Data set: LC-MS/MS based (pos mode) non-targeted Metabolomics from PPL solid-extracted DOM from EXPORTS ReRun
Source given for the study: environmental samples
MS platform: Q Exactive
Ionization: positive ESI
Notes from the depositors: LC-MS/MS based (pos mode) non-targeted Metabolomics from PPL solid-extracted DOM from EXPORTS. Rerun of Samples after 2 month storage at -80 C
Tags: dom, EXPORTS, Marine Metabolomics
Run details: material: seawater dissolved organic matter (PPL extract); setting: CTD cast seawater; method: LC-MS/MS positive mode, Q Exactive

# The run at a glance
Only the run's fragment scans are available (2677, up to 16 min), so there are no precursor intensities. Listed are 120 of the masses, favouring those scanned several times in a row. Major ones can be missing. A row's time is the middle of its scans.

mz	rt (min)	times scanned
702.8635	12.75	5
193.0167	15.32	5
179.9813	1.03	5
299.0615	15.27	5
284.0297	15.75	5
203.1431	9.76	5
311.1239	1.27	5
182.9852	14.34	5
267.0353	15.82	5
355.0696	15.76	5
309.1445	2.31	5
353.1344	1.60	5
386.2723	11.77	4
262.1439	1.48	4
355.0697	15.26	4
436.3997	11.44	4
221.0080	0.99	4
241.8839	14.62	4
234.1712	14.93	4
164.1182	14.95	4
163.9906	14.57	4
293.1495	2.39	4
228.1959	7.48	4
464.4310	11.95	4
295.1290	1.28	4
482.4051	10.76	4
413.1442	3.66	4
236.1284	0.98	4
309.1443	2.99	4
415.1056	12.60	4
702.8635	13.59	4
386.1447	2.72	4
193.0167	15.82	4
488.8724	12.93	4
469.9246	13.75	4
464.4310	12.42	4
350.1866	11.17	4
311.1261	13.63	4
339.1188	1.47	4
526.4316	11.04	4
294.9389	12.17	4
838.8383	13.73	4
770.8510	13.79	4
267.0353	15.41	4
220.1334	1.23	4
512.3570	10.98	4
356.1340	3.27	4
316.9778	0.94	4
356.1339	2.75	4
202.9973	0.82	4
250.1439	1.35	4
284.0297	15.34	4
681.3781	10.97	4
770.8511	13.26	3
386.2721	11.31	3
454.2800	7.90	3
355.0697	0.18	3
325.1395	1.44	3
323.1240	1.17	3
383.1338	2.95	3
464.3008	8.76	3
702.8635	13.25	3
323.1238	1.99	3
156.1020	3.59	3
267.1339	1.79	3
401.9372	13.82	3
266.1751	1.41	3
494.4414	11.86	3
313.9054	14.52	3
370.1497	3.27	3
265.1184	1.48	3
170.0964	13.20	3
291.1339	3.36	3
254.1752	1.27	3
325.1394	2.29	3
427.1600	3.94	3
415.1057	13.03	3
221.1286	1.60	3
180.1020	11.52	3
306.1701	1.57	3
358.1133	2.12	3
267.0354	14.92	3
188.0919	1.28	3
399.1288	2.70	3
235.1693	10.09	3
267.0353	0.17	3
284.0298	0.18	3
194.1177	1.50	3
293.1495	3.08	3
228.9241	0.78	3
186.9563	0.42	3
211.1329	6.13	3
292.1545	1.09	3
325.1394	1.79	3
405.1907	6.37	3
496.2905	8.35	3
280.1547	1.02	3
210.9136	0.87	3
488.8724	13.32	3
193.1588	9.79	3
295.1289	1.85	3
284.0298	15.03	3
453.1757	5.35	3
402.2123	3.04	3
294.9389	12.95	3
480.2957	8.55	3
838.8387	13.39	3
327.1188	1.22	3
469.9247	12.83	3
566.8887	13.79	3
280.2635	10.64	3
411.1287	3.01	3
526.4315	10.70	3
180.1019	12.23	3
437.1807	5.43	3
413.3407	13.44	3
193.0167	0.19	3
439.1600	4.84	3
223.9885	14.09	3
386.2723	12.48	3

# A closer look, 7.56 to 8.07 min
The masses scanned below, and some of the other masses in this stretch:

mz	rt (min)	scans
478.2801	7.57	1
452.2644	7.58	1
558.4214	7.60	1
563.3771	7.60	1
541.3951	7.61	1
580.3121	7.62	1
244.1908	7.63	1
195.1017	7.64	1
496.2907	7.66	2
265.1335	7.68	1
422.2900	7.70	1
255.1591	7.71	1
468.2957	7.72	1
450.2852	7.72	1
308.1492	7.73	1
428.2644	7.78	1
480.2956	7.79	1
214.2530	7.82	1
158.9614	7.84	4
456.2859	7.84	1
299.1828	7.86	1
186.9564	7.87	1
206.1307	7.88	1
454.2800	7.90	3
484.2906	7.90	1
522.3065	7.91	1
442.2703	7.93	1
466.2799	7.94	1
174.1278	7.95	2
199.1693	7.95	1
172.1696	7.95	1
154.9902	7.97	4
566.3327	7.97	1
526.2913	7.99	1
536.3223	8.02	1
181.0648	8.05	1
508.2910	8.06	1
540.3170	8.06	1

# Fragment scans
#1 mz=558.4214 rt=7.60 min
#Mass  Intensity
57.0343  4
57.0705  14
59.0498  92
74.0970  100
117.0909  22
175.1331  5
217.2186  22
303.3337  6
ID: Ion formula C27H60NO10+; adduct and structure open. Class: Organooxygen compounds.
Peaks: 175.1331: C9H19O3+ | 117.0909: C6H13O2+ | 59.0498: C3H7O+ | 57.0705: C4H9+ | 57.0343: C3H5O+

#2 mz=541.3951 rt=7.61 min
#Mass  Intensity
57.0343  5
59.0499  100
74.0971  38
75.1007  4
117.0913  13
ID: [M+H]+ of C27H56O10, probably PPG (9), CC(O)COC(C)COC(C)COC(C)COC(C)COC(C)COC(C)COC(C)COC(C)CO. Class: Organooxygen compounds.
Peaks: 117.0913: C6H13O2+ | 59.0499: C3H7O+ | 57.0343: C3H5O+
Structure candidates for C27H56O10 [M+H]+, most likely first: PPG (9), CC(O)COC(C)COC(C)COC(C)COC(C)COC(C)COC(C)COC(C)COC(C)CO, p=72% | something else, p=28%

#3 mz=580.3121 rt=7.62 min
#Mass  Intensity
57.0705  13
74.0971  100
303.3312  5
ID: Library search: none. Candidate ion formulas, none certain: C30H46NO10+ 0.37. Low-mass fragments fit 74.0971 C4H12N+, 57.0705 C4H9+.

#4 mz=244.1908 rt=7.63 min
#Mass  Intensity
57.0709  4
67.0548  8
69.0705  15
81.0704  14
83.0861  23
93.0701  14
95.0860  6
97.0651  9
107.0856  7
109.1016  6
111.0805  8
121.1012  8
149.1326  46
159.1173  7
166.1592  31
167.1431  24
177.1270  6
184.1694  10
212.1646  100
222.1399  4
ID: C13H26NO3+; most likely C13H25NO3 as [M+H]+. No structure assigned. Class: Fatty Acyls.
Peaks: 212.1646: C12H22NO2+ (CH4O lost) | 184.1694: C11H22NO+ (C2H4O2 lost) | 177.1270: C12H17O+ | 167.1431: C11H19O+ (C2H7NO2 lost) | 166.1592: C11H20N+ (C2H6O3 lost) | 159.1173: C12H15+ | 149.1326: C11H17+ | 121.1012: C9H13+ | 111.0805: C7H11O+ | 109.1016: C8H13+ | 107.0856: C8H11+ | 97.0651: C6H9O+ | 95.0860: C7H11+ | 93.0701: C7H9+ | 83.0861: C6H11+ | 81.0704: C6H9+ | 69.0705: C5H9+ | 67.0548: C5H7+ | 57.0709: C4H9+

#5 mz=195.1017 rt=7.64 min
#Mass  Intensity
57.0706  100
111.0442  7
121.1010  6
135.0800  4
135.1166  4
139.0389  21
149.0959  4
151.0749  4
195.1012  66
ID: C11H15O3+; most likely C11H14O3 as [M+H]+. No structure assigned.
Peaks: 195.1012: C11H15O3+ (precursor) | 151.0749: C9H11O2+ (C2H4O lost) | 149.0959: C10H13O+ (CH2O2 lost) | 139.0389: C7H7O3+ (C4H8 lost) | 135.0800: C9H11O+ (C2H4O2 lost) | 121.1010: C9H13+ (C2H2O3 lost) | 111.0442: C6H7O2+ (C5H8O lost) | 57.0706: C4H9+

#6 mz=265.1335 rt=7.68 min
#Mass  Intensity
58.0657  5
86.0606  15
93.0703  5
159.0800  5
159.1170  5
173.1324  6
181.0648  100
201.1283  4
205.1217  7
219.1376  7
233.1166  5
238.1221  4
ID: C17H17N2O+; most likely C17H16N2O as [M+H]+. No structure assigned.
Peaks: 181.0648: C13H9O+ (C4H8N2 lost) | 159.0800: C11H11O+ | 93.0703: C7H9+ | 86.0606: C4H8NO+ | 58.0657: C3H8N+
Structure candidates for C17H16N2O [M+H]+, most likely first: N-(2-cyanopropan-2-yl)-4-phenylbenzamide, CC(C)(C#N)NC(=O)c1ccc(-c2ccccc2)cc1, p=18% | something else, p=82%

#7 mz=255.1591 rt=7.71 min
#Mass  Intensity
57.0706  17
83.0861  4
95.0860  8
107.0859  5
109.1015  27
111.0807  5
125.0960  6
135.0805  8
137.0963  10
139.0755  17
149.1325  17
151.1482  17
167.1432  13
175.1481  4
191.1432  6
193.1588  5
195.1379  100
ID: C14H23O4+; most likely C14H22O4 as [M+H]+. No structure assigned.
Peaks: 195.1379: C12H19O2+ (C2H4O2 lost) | 193.1588: C13H21O+ (CH2O3 lost) | 191.1432: C13H19O+ (CH2O2 + H2O lost) | 175.1481: C13H19+ (CH4O4 lost) | 167.1432: C11H19O+ (C3H4O3 lost) | 151.1482: C11H19+ | 149.1325: C11H17+ | 139.0755: C8H11O2+ | 137.0963: C9H13O+ | 135.0805: C9H11O+ | 125.0960: C8H13O+ | 111.0807: C7H11O+ | 109.1015: C8H13+ | 107.0859: C8H11+ | 95.0860: C7H11+ | 83.0861: C6H11+ | 57.0706: C4H9+

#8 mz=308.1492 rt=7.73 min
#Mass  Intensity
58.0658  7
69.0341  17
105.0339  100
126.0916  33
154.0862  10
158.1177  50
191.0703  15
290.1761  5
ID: Ion formula C16H22NO5+; adduct and structure open. Class: Carboxylic acids and derivatives.
Peaks: 191.0703: C11H11O3+ | 158.1177: C8H16NO2+ | 154.0862: C8H12NO2+ | 126.0916: C7H12NO+ | 105.0339: C7H5O+ | 69.0341: C4H5O+ | 58.0658: C3H8N+

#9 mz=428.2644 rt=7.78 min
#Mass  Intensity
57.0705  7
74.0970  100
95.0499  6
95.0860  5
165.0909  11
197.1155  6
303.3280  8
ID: Ion formula C22H38NO7+; adduct and structure open. This ion alone may not settle the call.
Peaks: 165.0909: C10H13O2+ | 95.0860: C7H11+ | 95.0499: C6H7O+ | 74.0970: C4H12N+ | 57.0705: C4H9+

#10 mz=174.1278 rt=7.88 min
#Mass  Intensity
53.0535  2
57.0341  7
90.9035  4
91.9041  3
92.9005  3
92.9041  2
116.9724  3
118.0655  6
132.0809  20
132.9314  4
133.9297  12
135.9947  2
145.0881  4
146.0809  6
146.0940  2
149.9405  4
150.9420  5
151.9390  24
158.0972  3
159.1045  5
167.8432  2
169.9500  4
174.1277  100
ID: Ion formula C12H16N+; adduct and structure open.

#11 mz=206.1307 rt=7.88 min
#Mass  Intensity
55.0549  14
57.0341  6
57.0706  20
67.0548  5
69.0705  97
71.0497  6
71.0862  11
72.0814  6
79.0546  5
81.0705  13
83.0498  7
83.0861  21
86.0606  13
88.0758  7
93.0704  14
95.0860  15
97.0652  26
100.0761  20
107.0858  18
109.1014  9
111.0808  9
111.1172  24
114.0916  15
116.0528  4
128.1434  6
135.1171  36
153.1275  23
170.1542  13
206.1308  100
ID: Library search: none. No confident formula. Precursor loses HCl to 170.1542. Low-mass fragments fit 170.1542 C10H20NO+, 153.1275 C10H17O+, 135.1171 C10H15+, 128.1434 C8H18N+, 114.0916 C6H12NO+, 111.1172 C8H15+, 111.0808 C7H11O+, 109.1014 C8H13+, 107.0858 C8H11+, 100.0761 C5H10NO+, 97.0652 C6H9O+, 95.0860 C7H11+, 93.0704 C7H9+, 88.0758 C4H10NO+, 86.0606 C4H8NO+, 83.0861 C6H11+, 83.0498 C5H7O+, 81.0705 C6H9+, 79.0546 C6H7+, 72.0814 C4H10N+, 71.0862 C5H11+, 71.0497 C4H7O+, 69.0705 C5H9+, 67.0548 C5H7+, 57.0341 C3H5O+.

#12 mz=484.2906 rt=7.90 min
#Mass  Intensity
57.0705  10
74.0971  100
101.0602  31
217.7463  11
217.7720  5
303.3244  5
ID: Tentative composition C25H42NO8+. This scan alone may not settle the call.
Peaks: 101.0602: C5H9O2+ | 74.0971: C4H12N+ | 57.0705: C4H9+

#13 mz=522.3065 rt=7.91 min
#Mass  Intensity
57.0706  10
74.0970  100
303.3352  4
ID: Tentatively CCC(C)NC(Cc1ccc(OC(=O)C(C)(C)C)c(OC(=O)C(C)(C)C)c1)(OC(=O)C(C)(C)C)C(=O)O or a related isomer (C28H43NO8, [M+H]+). This scan alone may not settle the call.
Peaks: 74.0970: C4H12N+ | 57.0706: C4H9+
Structure candidates for C28H43NO8 [M+H]+, most likely first: CCC(C)NC(Cc1ccc(OC(=O)C(C)(C)C)c(OC(=O)C(C)(C)C)c1)(OC(=O)C(C)(C)C)C(=O)O, p=13% | CCC(C)NC(Cc1ccc(OC(=O)C(C)(C)C)c(OC(=O)C(C)(C)C)c1)(OC(=O)C(C)CC)C(=O)O, p=3% | something else, p=84%

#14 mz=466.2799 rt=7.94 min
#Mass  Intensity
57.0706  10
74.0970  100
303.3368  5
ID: Tentative composition C25H40NO7+. This ion alone may not settle the call.
Peaks: 74.0970: C4H12N+ | 57.0706: C4H9+

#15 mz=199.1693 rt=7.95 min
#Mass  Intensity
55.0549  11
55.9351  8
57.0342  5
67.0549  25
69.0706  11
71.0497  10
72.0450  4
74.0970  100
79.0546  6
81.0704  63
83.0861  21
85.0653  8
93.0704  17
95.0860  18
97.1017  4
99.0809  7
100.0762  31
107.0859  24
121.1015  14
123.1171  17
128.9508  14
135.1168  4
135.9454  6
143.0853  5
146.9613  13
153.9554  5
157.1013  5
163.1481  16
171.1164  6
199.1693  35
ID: Ion formula C12H23O2+; adduct and structure open.
Peaks: 199.1693: C12H23O2+ (precursor) | 163.1481: C12H19+ (2 H2O lost) | 135.1168: C10H15+ | 123.1171: C9H15+ (C3H8O2 lost) | 121.1015: C9H13+ | 107.0859: C8H11+ | 99.0809: C6H11O+ | 97.1017: C7H13+ | 95.0860: C7H11+ | 93.0704: C7H9+ | 85.0653: C5H9O+ | 83.0861: C6H11+ | 81.0704: C6H9+ | 79.0546: C6H7+ | 71.0497: C4H7O+ | 69.0706: C5H9+ | 67.0549: C5H7+ | 57.0342: C3H5O+ | 55.0549: C4H7+

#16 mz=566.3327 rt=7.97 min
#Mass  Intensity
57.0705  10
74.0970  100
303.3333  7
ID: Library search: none. Candidate ion formulas, none certain: C30H48NO9+ 0.64. Low-mass fragments fit 74.0970 C4H12N+, 57.0705 C4H9+.

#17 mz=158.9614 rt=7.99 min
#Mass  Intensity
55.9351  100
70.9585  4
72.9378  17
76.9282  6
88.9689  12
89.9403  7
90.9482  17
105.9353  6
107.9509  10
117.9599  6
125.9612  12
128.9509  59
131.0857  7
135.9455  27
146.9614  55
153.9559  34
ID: Likely salt cluster ion.

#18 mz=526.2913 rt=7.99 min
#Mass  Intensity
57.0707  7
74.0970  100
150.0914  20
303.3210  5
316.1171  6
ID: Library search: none. Candidate ion formulas, none certain: C29H40N3O6+ 0.20. Low-mass fragments fit 150.0914 C9H12NO+, 74.0970 C4H12N+.

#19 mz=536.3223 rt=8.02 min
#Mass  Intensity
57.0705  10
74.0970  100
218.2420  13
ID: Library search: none. No confident formula. Low-mass fragments fit 74.0970 C4H12N+, 57.0705 C4H9+.

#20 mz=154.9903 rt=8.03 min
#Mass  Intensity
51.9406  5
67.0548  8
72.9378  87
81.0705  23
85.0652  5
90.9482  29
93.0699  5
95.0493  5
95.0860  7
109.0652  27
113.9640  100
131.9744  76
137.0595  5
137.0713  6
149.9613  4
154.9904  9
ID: Likely inorganic or metal-containing ion.

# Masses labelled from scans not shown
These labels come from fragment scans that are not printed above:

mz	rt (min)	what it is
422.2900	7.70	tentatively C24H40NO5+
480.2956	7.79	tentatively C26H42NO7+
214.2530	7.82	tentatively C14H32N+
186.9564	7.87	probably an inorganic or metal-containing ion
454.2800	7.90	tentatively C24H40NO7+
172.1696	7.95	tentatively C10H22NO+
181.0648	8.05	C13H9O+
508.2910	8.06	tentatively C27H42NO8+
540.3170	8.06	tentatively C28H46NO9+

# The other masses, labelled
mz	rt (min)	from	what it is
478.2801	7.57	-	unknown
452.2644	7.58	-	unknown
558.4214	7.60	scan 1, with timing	probably [M+NH4]+ of the molecule that gives 541.3951 (likely PPG (9)), usually a lab contaminant
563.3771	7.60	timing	probably [M+Na]+ of the molecule that gives 541.3951 (likely PPG (9)), usually a lab contaminant
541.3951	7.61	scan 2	likely PPG (9), C27H56O10 [M+H]+, usually a lab contaminant
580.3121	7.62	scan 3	unknown
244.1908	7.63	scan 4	probably C13H25NO3 [M+H]+
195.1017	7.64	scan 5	probably C11H14O3 [M+H]+
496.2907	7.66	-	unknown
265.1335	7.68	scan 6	probably C17H16N2O [M+H]+
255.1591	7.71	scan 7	probably C14H22O4 [M+H]+
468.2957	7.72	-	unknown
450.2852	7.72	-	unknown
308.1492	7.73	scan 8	C16H22NO5+
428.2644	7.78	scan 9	probably C22H38NO7+
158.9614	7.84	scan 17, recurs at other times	probably a salt cluster ion (perhaps background, or a peak's tail)
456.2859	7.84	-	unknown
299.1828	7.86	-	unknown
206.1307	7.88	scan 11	unknown
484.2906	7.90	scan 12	tentatively C25H42NO8+
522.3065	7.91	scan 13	tentatively CCC(C)NC(Cc1ccc(OC(=O)C(C)(C)C)c(OC(=O)C(C)(C)C)c1)(OC(=O)C(C)(C)C)C(=O)O or an isomer, C28H43NO8 [M+H]+
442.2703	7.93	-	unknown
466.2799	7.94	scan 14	tentatively C25H40NO7+
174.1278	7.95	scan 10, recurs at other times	probably C12H16N+ (perhaps background, or a peak's tail)
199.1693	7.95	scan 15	C12H23O2+
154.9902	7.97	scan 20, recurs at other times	probably an inorganic or metal-containing ion (perhaps background, or a peak's tail)
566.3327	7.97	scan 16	unknown
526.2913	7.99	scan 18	unknown
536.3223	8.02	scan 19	unknown

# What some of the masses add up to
- At 7.61 min, 3 masses probably come from one molecule, likely PPG (9) (C27H56O10), usually a lab contaminant: 541.3951 [M+H]+, 563.3771 [M+Na]+ and 558.4214 [M+NH4]+.